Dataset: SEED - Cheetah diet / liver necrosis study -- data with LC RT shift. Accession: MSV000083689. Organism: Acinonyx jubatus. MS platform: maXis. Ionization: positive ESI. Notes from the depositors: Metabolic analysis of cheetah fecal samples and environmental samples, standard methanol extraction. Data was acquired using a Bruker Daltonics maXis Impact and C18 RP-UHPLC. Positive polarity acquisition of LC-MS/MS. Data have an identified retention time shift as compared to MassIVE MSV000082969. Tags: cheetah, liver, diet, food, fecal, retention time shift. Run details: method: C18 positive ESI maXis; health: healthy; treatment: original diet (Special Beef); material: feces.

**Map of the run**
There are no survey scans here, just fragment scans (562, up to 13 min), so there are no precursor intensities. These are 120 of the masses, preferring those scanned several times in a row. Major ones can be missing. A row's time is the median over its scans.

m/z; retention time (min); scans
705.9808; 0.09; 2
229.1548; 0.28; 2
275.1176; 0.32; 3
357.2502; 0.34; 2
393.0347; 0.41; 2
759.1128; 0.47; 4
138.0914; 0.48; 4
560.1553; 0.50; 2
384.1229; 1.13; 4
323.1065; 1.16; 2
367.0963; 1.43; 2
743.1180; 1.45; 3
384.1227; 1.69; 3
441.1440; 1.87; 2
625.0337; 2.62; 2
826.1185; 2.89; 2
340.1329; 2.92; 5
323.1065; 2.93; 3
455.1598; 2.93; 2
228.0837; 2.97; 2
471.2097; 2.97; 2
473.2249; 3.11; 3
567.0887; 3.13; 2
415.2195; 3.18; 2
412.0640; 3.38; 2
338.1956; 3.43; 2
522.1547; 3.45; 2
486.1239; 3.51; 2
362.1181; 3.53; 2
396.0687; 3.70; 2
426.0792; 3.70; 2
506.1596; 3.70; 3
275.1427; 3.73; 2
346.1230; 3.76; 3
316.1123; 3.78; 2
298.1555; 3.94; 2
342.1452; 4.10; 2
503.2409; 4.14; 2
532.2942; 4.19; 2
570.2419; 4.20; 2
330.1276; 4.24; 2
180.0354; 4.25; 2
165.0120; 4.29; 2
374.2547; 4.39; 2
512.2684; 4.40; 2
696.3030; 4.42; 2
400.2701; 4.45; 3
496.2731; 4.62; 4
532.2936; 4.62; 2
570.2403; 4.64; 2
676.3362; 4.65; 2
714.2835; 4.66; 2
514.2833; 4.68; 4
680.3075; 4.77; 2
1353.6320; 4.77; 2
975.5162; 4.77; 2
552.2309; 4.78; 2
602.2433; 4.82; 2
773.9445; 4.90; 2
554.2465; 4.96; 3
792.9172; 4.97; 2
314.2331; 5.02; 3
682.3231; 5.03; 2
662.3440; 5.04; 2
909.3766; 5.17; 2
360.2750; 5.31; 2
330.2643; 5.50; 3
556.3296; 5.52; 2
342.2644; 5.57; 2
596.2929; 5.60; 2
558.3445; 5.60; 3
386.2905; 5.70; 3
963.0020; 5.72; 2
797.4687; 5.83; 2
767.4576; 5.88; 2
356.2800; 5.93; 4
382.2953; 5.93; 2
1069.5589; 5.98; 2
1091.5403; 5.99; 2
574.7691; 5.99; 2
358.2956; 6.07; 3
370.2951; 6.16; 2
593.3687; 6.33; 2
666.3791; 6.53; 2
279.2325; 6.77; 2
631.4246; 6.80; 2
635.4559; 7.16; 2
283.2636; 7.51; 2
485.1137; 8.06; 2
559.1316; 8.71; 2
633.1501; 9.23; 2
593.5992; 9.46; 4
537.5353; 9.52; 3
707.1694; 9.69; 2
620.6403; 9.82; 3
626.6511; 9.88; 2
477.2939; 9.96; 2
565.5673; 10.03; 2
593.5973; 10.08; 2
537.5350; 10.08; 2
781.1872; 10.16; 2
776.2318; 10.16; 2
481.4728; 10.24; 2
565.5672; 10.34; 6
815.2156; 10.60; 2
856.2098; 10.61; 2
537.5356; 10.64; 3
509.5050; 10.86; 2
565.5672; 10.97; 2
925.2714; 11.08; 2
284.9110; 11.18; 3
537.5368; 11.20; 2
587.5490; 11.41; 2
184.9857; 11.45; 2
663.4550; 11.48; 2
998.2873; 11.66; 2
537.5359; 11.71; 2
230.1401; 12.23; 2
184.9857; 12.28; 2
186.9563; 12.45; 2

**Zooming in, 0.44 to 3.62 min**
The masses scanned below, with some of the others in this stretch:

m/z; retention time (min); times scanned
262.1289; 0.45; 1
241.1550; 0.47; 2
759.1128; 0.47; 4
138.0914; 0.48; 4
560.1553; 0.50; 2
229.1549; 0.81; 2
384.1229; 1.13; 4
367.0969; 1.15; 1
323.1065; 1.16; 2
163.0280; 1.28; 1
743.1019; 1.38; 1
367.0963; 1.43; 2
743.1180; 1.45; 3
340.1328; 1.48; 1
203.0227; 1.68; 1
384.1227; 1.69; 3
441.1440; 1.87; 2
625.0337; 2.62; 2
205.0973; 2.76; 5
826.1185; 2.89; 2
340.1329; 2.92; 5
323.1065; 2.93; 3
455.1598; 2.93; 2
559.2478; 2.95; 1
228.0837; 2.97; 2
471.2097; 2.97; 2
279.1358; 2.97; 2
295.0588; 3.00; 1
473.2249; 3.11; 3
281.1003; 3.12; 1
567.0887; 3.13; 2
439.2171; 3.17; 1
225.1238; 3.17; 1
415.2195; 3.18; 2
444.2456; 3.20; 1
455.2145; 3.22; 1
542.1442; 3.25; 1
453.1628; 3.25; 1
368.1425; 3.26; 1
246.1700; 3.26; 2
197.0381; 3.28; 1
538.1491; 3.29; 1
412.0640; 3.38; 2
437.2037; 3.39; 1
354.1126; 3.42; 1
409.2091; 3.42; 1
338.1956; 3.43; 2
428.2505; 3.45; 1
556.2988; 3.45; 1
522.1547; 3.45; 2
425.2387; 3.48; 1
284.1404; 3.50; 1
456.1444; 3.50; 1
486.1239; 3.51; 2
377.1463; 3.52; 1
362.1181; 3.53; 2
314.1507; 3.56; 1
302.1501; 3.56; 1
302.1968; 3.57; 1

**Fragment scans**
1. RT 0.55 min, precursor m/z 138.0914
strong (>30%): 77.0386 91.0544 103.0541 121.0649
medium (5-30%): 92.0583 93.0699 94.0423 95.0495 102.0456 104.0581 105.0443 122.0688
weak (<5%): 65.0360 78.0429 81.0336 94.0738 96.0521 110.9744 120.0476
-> Putatively Tyramine (C8H11NO, [M+H]+): NCCc1ccc(O)cc1. Class: Benzenoids / Benzene and substituted derivatives.
Peaks:
- 77.0386: C6H5+ phenyl
- 91.0544: C7H7+ benzyl/tropylium
- 93.0699: C7H9+ (CH3NO lost)
- 95.0495: C6H7O+ (C2H5N lost)
- 103.0541: C8H7+ (H2O + NH3 lost)
- 121.0649: C8H9O+ (NH3 lost)

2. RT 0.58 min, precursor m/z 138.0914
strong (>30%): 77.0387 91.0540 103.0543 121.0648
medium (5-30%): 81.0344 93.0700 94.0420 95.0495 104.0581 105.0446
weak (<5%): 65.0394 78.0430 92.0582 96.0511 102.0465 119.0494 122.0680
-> C8H11NO, seen as [M+H]+. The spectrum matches Tyramine, c1cc(CCN)ccc1O (MSI level 2). Class: Benzenoids / Benzene and substituted derivatives.
Peaks:
- 77.0387: C6H5+ phenyl
- 91.0540: C7H7+ benzyl/tropylium
- 93.0700: C7H9+ (CH3NO lost)
- 95.0495: C6H7O+ (C2H5N lost)
- 103.0543: C8H7+ (H2O + NH3 lost)
- 121.0648: C8H9O+ (NH3 lost)

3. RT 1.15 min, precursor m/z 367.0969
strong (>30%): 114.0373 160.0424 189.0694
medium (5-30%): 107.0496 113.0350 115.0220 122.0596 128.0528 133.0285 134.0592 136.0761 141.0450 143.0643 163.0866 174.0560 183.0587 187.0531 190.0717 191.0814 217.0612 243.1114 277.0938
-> Ion C16H19N2O6S+, likely [M+H]+ of C16H18N2O6S; structure open.
Peaks:
- 107.0496: C7H7O+
- 113.0350: C4H5N2O2+
- 114.0373: C5H8NS+
- 115.0220: C5H7OS+
- 122.0596: C7H8NO+
- 128.0528: C6H10NS+
- 133.0285: C8H5O2+
- 134.0592: C8H8NO+
- 136.0761: C8H10NO+
- 141.0450: C9H5N2+
- 143.0643: C6H11N2S+
- 160.0424: C6H10NO2S+
- 163.0866: C9H11N2O+
- 183.0587: C8H11N2OS+
- 187.0531: C7H11N2O2S+
- 191.0814: C10H11N2O2+
- 217.0612: C11H9N2O3+

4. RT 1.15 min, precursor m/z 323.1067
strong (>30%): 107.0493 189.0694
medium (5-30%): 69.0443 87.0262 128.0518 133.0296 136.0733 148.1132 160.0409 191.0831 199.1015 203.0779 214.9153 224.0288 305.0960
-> Ion C15H19N2O4S+, likely [M+H]+ of C15H18N2O4S; structure open.
Peaks:
- 69.0443: C3H5N2+
- 87.0262: C4H7S+
- 107.0493: C7H7O+
- 189.0694: C7H13N2O2S+
- 305.0960: C15H17N2O3S+ (H2O lost)

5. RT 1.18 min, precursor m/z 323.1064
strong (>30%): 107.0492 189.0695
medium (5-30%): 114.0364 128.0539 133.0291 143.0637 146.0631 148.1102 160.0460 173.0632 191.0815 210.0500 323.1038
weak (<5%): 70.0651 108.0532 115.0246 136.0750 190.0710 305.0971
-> Ion C15H19N2O4S+, likely [M+H]+ of C15H18N2O4S; structure open.
Peaks:
- 70.0651: C4H8N+
- 107.0492: C7H7O+
- 114.0364: C5H8NS+
- 133.0291: C8H5O2+
- 136.0750: C8H10NO+
- 143.0637: C6H11N2S+
- 146.0631: C6H12NOS+
- 173.0632: C8H13O2S+
- 189.0695: C7H13N2O2S+
- 191.0815: C10H11N2O2+
- 323.1038: precursor

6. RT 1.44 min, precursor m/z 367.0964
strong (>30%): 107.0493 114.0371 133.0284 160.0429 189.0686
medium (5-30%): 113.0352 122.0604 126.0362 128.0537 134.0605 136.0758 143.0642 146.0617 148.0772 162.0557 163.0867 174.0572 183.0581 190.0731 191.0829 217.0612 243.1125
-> Ion C16H19N2O6S+, likely [M+H]+ of C16H18N2O6S; structure open.
Peaks:
- 107.0493: C7H7O+
- 113.0352: C4H5N2O2+
- 114.0371: C5H8NS+
- 122.0604: C7H8NO+
- 126.0362: C6H8NS+
- 128.0537: C6H10NS+
- 133.0284: C8H5O2+
- 134.0605: C8H8NO+
- 136.0758: C8H10NO+
- 143.0642: C6H11N2S+
- 160.0429: C6H10NO2S+
- 162.0557: C9H8NO2+
- 163.0867: C9H11N2O+
- 183.0581: C8H11N2OS+
- 189.0686: C7H13N2O2S+
- 217.0612: C11H9N2O3+
- 243.1125: C14H15N2O2+

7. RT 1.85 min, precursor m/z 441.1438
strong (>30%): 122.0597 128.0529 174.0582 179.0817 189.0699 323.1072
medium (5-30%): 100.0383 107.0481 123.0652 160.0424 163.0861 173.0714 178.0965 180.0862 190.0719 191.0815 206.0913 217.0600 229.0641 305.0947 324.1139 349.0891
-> Ion C18H25N4O7S+, likely [M+H]+ of C18H24N4O7S; structure open. Class: Carboxylic acids and derivatives.
Peaks:
- 107.0481: C5H5N3+•
- 122.0597: C7H8NO+
- 128.0529: C6H10NS+
- 160.0424: C6H10NO2S+
- 163.0861: C9H11N2O+
- 173.0714: C10H9N2O+
- 174.0582: C7H12NO2S+
- 178.0965: C9H12N3O+
- 179.0817: C9H11N2O2+
- 191.0815: C10H11N2O2+
- 305.0947: C15H17N2O3S+
- 323.1072: C15H19N2O4S+
- 324.1139: C15H20N2O4S+•
- 349.0891: C15H15N3O7+•

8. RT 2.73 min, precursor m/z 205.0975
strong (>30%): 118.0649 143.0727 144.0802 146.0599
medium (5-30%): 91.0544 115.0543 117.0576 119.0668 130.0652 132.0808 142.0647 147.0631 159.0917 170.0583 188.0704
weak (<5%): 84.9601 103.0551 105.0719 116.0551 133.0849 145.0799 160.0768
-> Neutral formula C11H12N2O2 ([M+H]+); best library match Tryptophan, SMILES NC(Cc1c[nH]c2ccccc12)C(=O)O. Compound class: Indoles and derivatives.
Peaks:
- 91.0544: C7H7+
- 115.0543: C9H7+ (C2H6N2O2 lost)
- 118.0649: C8H8N+ (*c1c[nH]c2ccccc12)
- 130.0652: C9H8N+ indolylmethyl (quinolinium)
- 132.0808: C9H10N+ (*Cc1c[nH]c2ccccc12)
- 142.0647: C10H8N+ (CH5NO2 lost)
- 143.0727: C10H9N+•
- 144.0802: C10H10N+ (CH3NO2 lost)
- 146.0599: C9H8NO+ (C2H5NO lost)
- 159.0917: C10H11N2+ tryptophan immonium
- 188.0704: C11H10NO2+ (NH3 lost)

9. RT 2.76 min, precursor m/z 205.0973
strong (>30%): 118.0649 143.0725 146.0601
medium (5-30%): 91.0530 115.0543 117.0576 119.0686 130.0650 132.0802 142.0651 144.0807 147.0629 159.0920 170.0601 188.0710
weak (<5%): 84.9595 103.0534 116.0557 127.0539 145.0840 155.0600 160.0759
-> Neutral formula C11H12N2O2 ([M+H]+); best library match Tryptophan, SMILES NC(Cc1c[nH]c2ccccc12)C(=O)O. (Organoheterocyclic compounds > Indoles and derivatives).
Peaks:
- 115.0543: C9H7+ (C2H6N2O2 lost)
- 117.0576: C8H7N+•
- 118.0649: C8H8N+ (*c1c[nH]c2ccccc12)
- 127.0539: C10H7+ (CH6N2O2 lost)
- 130.0650: C9H8N+ indolylmethyl (quinolinium)
- 132.0802: C9H10N+ (*Cc1c[nH]c2ccccc12)
- 142.0651: C10H8N+ (CH5NO2 lost)
- 143.0725: C10H9N+•
- 144.0807: C10H10N+ (CH3NO2 lost)
- 146.0601: C9H8NO+ (C2H5NO lost)
- 159.0920: C10H11N2+ tryptophan immonium
- 170.0601: C11H8NO+ (H2O + NH3 lost)
- 188.0710: C11H10NO2+ (NH3 lost)

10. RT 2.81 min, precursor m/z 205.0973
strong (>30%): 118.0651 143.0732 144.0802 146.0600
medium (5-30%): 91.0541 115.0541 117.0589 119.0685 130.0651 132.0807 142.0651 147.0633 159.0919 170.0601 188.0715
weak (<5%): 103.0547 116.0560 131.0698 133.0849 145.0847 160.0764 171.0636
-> Neutral formula C11H12N2O2 ([M+H]+); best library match Tryptophan, SMILES NC(Cc1c[nH]c2ccccc12)C(=O)O. (Organoheterocyclic compounds > Indoles and derivatives).
Peaks:
- 91.0541: C7H7+
- 115.0541: C9H7+ (C2H6N2O2 lost)
- 118.0651: C8H8N+ (*c1c[nH]c2ccccc12)
- 130.0651: C9H8N+ indolylmethyl (quinolinium)
- 132.0807: C9H10N+ (*Cc1c[nH]c2ccccc12)
- 142.0651: C10H8N+ (CH5NO2 lost)
- 143.0732: C10H9N+•
- 144.0802: C10H10N+ (CH3NO2 lost)
- 146.0600: C9H8NO+ (C2H5NO lost)
- 159.0919: C10H11N2+ tryptophan immonium
- 170.0601: C11H8NO+ (H2O + NH3 lost)
- 188.0715: C11H10NO2+ (NH3 lost)

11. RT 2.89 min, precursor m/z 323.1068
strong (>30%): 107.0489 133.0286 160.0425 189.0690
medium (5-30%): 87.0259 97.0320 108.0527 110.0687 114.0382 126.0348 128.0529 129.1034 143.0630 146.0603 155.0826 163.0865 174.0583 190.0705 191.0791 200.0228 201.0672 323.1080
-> Ion C15H19N2O4S+, likely [M+H]+ of C15H18N2O4S; structure open.
Peaks:
- 87.0259: C4H7S+
- 107.0489: C7H7O+
- 114.0382: C5H8NS+
- 128.0529: C6H10NS+
- 133.0286: C8H5O2+
- 143.0630: C6H11N2S+
- 146.0603: C9H8NO+
- 160.0425: C6H10NO2S+
- 163.0865: C9H11N2O+
- 174.0583: C7H12NO2S+
- 189.0690: C7H13N2O2S+
- 323.1080: precursor

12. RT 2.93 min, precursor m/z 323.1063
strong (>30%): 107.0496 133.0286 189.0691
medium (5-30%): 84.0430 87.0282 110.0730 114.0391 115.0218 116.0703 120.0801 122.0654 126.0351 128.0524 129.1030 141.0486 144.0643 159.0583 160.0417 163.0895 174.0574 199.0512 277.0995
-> Ion C15H19N2O4S+, likely [M+H]+ of C15H18N2O4S; structure open.
Peaks:
- 107.0496: C7H7O+
- 115.0218: C5H7OS+
- 116.0703: C5H10NO2+
- 120.0801: C8H10N+
- 128.0524: C6H10NS+
- 129.1030: C6H13N2O+
- 133.0286: C8H5O2+
- 141.0486: C6H9N2S+
- 159.0583: C6H11N2OS+
- 160.0417: C6H10NO2S+
- 174.0574: C7H12NO2S+
- 189.0691: C7H13N2O2S+
- 199.0512: C11H7N2O2+
- 277.0995: C14H17N2O2S+ (CH2O2 lost)

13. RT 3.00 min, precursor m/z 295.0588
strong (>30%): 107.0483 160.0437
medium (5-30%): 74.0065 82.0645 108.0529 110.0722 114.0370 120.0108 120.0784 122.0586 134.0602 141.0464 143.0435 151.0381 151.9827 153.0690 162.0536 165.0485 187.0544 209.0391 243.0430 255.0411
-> Low-mass fragments fit 82.0645 C5H8N+.

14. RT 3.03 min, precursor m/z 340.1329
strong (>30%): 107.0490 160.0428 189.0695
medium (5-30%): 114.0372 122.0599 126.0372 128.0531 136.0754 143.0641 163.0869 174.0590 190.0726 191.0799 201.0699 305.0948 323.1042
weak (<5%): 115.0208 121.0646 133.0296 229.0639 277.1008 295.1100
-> [M+H]+ of C15H21N3O4S; best candidate, uncertain: CC1(C)SC(CNC(=O)C(N)c2ccc(O)cc2)NC1C(=O)O. Class: Carboxylic acids and derivatives.
Possible structures for C15H21N3O4S [M+H]+ (probability):
- 0.63 CC1(C)SC(CNC(=O)C(N)c2ccc(O)cc2)NC1C(=O)O
- 0.37 none of these
Peaks:
- 107.0490: C7H7O+
- 114.0372: C5H8NS+
- 122.0599: C7H8NO+
- 126.0372: C6H8NS+
- 128.0531: C6H10NS+
- 136.0754: C8H10NO+
- 143.0641: C6H11N2S+
- 160.0428: C6H10NO2S+
- 163.0869: C9H11N2O+
- 174.0590: C7H12NO2S+
- 189.0695: C7H13N2O2S+
- 201.0699: C8H13N2O2S+
- 305.0948: C15H17N2O3S+ (H2O + NH3 lost)

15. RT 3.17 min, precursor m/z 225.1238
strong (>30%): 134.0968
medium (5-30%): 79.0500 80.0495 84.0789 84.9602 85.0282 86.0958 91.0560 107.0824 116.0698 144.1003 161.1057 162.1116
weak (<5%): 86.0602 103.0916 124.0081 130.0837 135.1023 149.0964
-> Ion C11H17N2O3+, likely [M+H]+ of C11H16N2O3; structure open. This scan alone may not settle the call.
Peaks:
- 80.0495: C5H6N+
- 85.0282: C4H5O2+
- 86.0602: C4H8NO+
- 86.0958: C5H12N+
- 107.0824: C3H11N2O2+
- 116.0698: C5H10NO2+
- 134.0968: C9H12N+ (C2H5NO3 lost)
- 149.0964: C10H13O+ (CH4N2O2 lost)

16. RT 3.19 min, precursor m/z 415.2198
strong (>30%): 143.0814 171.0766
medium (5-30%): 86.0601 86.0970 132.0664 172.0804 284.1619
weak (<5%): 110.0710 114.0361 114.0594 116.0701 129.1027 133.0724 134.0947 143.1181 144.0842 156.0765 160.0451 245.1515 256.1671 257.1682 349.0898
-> Ion C18H31N4O7+, likely [M+H]+ of C18H30N4O7; structure open. Class: Carboxylic acids and derivatives.
Possible structures for C18H30N4O7 [M+H]+ (probability):
- 0.07 CC(C)CC(NC(=O)CNC(=O)C1CC(O)CN1)C(=O)N1CC(O)CC1C(=O)O (in silico)
- 0.03 CC(=O)NC(C)C(=O)NCC(=O)NC(CC(C)C)C(=O)N1CC(O)CC1C(=O)O (in silico)
- 0.90 none of these
Peaks:
- 86.0601: C4H8NO+
- 86.0970: C5H12N+
- 132.0664: C5H10NO3+
- 143.0814: C6H11N2O2+
- 171.0766: C7H11N2O3+

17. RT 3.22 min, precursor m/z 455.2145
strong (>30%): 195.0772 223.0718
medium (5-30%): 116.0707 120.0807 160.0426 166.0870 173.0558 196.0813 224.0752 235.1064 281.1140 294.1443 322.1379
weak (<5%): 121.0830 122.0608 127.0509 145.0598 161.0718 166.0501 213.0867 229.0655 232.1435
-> Low-mass fragments fit 173.0558 C6H9N2O4+, 166.0870 C9H12NO2+, 120.0807 C8H10N+, 116.0707 C5H10NO2+.

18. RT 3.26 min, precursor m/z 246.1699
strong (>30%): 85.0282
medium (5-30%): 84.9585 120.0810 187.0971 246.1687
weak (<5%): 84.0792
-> Ion formula C12H24NO4+; adduct and structure open.
Peaks:
- 85.0282: C4H5O2+
- 120.0810: C8H10N+
- 187.0971: C9H15O4+ (C3H9N lost)
- 246.1687: precursor

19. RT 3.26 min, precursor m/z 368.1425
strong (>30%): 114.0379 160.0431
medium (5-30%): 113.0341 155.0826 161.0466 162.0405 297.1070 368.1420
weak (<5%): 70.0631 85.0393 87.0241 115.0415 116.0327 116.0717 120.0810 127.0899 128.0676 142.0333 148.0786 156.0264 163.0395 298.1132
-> Ion formula C14H23N3NaO7+; adduct and structure open. This ion alone may not settle the call. Much of the strong signal is not assigned to this ion.

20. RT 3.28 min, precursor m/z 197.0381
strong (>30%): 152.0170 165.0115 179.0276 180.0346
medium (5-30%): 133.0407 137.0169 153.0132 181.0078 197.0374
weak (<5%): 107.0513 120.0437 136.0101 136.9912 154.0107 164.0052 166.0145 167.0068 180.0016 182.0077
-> Ion C8H9N2O2S+, likely [M+H]+ of C8H8N2O2S; structure open.
Peaks:
- 137.0169: C6H5N2S+ (C2H4O2 lost)
- 152.0170: C7H6NOS+ (CH3NO lost)
- 165.0115: C7H5N2OS+ (CH4O lost)
- 179.0276: C8H7N2OS+ (H2O lost)
- 180.0346: C8H8N2OS+•
- 197.0374: precursor

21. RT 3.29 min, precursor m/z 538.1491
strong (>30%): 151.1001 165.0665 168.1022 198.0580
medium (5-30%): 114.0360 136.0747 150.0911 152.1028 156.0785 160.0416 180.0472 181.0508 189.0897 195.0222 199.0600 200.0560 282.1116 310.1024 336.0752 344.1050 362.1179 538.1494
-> Ion formula probably C23H28N3O10S+.
Peaks:
- 136.0747: C8H10NO+
- 150.0911: C9H12NO+
- 151.1001: C9H13NO+•
- 165.0665: C8H9N2O2+
- 168.1022: C9H14NO2+
- 180.0472: C9H10NOS+
- 198.0580: C9H12NO2S+
- 200.0560: C8H10NO5+
- 310.1024: C13H16N3O6+
- 336.0752: C12H18NO8S+
- 344.1050: C17H18N3O3S+
- 362.1179: C17H20N3O4S+
- 538.1494: precursor

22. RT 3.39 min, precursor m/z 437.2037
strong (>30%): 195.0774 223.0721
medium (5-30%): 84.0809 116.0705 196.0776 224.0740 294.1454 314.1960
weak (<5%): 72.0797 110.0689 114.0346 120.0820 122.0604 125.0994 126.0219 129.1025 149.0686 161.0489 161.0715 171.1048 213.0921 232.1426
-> Ion formula probably C20H29N4O7+.
Peaks:
- 84.0809: C5H10N+
- 116.0705: C5H10NO2+
- 223.0721: C10H11N2O4+
- 294.1454: C14H20N3O4+

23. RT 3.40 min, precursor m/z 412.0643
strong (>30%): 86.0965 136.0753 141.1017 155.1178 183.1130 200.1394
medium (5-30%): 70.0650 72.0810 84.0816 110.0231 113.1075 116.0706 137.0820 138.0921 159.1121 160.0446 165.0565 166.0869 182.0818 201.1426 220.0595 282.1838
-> Ion formula probably C16H18N3O6S2+. This scan alone may not settle the call.

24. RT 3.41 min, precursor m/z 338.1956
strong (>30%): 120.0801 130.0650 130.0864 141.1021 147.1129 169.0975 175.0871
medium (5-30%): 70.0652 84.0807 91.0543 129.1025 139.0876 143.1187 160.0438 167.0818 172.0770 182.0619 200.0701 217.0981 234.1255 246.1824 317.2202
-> Low-mass fragments fit 147.1129 C6H15N2O2+, 141.1021 C7H13N2O+, 130.0864 C6H12NO2+, 130.0650 C9H8N+, 129.1025 C6H13N2O+, 120.0801 C8H10N+, 91.0543 C7H7+, 84.0807 C5H10N+, 70.0652 C4H8N+.

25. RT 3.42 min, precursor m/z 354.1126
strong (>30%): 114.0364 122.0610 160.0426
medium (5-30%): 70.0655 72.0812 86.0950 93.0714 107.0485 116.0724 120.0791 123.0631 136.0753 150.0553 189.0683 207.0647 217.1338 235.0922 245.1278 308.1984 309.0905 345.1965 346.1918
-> Ion formula probably C15H20N3O5S+.
Peaks:
- 70.0655: C4H8N+
- 72.0812: C4H10N+
- 107.0485: C7H7O+
- 114.0364: C5H8NS+
- 122.0610: C7H8NO+
- 136.0753: C8H10NO+
- 150.0553: C8H8NO2+
- 160.0426: C6H10NO2S+
- 189.0683: C7H13N2O2S+
- 207.0647: C11H11O4+
- 217.1338: C13H17N2O+
- 245.1278: C14H17N2O2+
- 309.0905: C14H17N2O4S+ (CH3NO lost)

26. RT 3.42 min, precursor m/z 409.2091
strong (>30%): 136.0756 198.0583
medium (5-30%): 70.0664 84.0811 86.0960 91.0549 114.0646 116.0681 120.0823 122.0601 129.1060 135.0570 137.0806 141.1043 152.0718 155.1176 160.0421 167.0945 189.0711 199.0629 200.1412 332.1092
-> Ion formula C19H29N4O6+; adduct and structure open. This scan alone may not settle the call.

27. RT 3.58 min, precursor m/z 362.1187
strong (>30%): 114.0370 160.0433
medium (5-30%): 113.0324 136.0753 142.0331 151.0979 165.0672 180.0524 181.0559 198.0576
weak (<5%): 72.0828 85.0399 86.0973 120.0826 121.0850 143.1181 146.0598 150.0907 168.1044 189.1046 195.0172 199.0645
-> Ion C17H20N3O4S+, likely [M+H]+ of C17H19N3O4S; structure open. Class: Benzimidazoles.
Possible structures for C17H19N3O4S [M+H]+ (probability):
- 0.18 COc1ccc2[nH]c(S(=O)Cc3ncc(C)c(OC)c3C)nc2c1O
- 0.09 COc1ccc2c(c1)N=C(S(=O)Cc1ncc(C)c(OC)c1C)[NH+]2[O-]
- 0.73 none of these
Peaks:
- 86.0973: C5H12N+
- 114.0370: C5H8NS+
- 121.0850: C5H13O3+
- 136.0753: C8H10NO+
- 142.0331: C6H8NOS+
- 143.1181: C7H15N2O+
- 150.0907: C9H12NO+
- 160.0433: C6H10NO2S+
- 198.0576: C9H12NO2S+

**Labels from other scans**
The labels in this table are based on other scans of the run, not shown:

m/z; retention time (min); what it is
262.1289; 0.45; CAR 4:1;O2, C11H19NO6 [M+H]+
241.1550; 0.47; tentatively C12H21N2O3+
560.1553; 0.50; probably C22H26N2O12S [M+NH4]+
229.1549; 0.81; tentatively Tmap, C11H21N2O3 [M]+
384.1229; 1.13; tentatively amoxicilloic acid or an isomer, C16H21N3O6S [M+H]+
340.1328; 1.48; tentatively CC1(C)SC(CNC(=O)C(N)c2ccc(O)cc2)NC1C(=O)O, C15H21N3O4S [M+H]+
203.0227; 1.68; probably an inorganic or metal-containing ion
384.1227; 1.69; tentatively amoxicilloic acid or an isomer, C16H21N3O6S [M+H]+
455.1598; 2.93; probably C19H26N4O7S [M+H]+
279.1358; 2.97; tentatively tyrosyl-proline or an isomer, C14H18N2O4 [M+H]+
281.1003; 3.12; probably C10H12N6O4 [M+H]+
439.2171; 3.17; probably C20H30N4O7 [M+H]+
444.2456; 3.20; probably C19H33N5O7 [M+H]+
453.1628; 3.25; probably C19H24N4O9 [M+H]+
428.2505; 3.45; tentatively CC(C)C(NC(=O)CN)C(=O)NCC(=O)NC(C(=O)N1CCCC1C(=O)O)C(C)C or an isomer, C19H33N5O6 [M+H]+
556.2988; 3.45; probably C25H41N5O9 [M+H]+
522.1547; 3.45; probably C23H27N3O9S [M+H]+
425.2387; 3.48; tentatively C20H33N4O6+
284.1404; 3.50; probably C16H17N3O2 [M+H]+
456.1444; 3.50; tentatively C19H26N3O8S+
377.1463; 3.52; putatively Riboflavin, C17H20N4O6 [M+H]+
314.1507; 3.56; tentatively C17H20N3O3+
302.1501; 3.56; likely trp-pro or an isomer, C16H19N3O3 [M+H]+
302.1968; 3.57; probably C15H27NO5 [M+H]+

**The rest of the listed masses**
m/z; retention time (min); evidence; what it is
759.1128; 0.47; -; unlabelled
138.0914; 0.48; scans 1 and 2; putatively Tyramine, C8H11NO [M+H]+
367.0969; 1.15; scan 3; probably C16H18N2O6S [M+H]+
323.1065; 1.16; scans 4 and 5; probably C15H18N2O4S [M+H]+
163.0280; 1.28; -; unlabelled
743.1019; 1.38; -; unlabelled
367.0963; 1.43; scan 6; probably C16H18N2O6S [M+H]+
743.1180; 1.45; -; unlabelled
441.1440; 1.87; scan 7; probably C18H24N4O7S [M+H]+
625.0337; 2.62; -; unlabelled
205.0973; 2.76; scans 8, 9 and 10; putatively Tryptophan, C11H12N2O2 [M+H]+
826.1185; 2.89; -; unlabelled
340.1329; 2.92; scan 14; tentatively CC1(C)SC(CNC(=O)C(N)c2ccc(O)cc2)NC1C(=O)O, C15H21N3O4S [M+H]+
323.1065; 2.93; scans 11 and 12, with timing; probably [M+H-NH3]+ of the molecule that gives 340.1329 (tentatively CC1(C)SC(CNC(=O)C(N)c2ccc(O)cc2)NC1C(=O)O)
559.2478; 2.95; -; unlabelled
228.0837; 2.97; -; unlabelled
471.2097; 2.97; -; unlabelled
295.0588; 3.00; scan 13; unlabelled
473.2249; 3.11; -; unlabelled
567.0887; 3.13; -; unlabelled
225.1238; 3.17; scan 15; probably C11H16N2O3 [M+H]+
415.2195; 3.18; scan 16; probably C18H30N4O7 [M+H]+
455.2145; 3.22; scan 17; unlabelled
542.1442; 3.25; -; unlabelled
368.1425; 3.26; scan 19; probably C14H23N3NaO7+ (the spectrum may be mixed)
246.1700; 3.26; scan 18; C12H24NO4+
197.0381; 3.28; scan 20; probably C8H8N2O2S [M+H]+
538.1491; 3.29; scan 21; tentatively C23H28N3O10S+
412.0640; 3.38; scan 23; tentatively C16H18N3O6S2+
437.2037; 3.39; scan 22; tentatively C20H29N4O7+
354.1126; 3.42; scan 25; tentatively C15H20N3O5S+
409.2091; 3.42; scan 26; probably C19H29N4O6+
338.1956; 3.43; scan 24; unlabelled
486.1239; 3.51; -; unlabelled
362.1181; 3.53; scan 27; probably C17H19N3O4S [M+H]+

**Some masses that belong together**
- At 2.92 min, 2 masses probably come from one molecule, tentatively CC1(C)SC(CNC(=O)C(N)c2ccc(O)cc2)NC1C(=O)O (C15H21N3O4S): 340.1329 [M+H]+ and 323.1065 [M+H-NH3]+.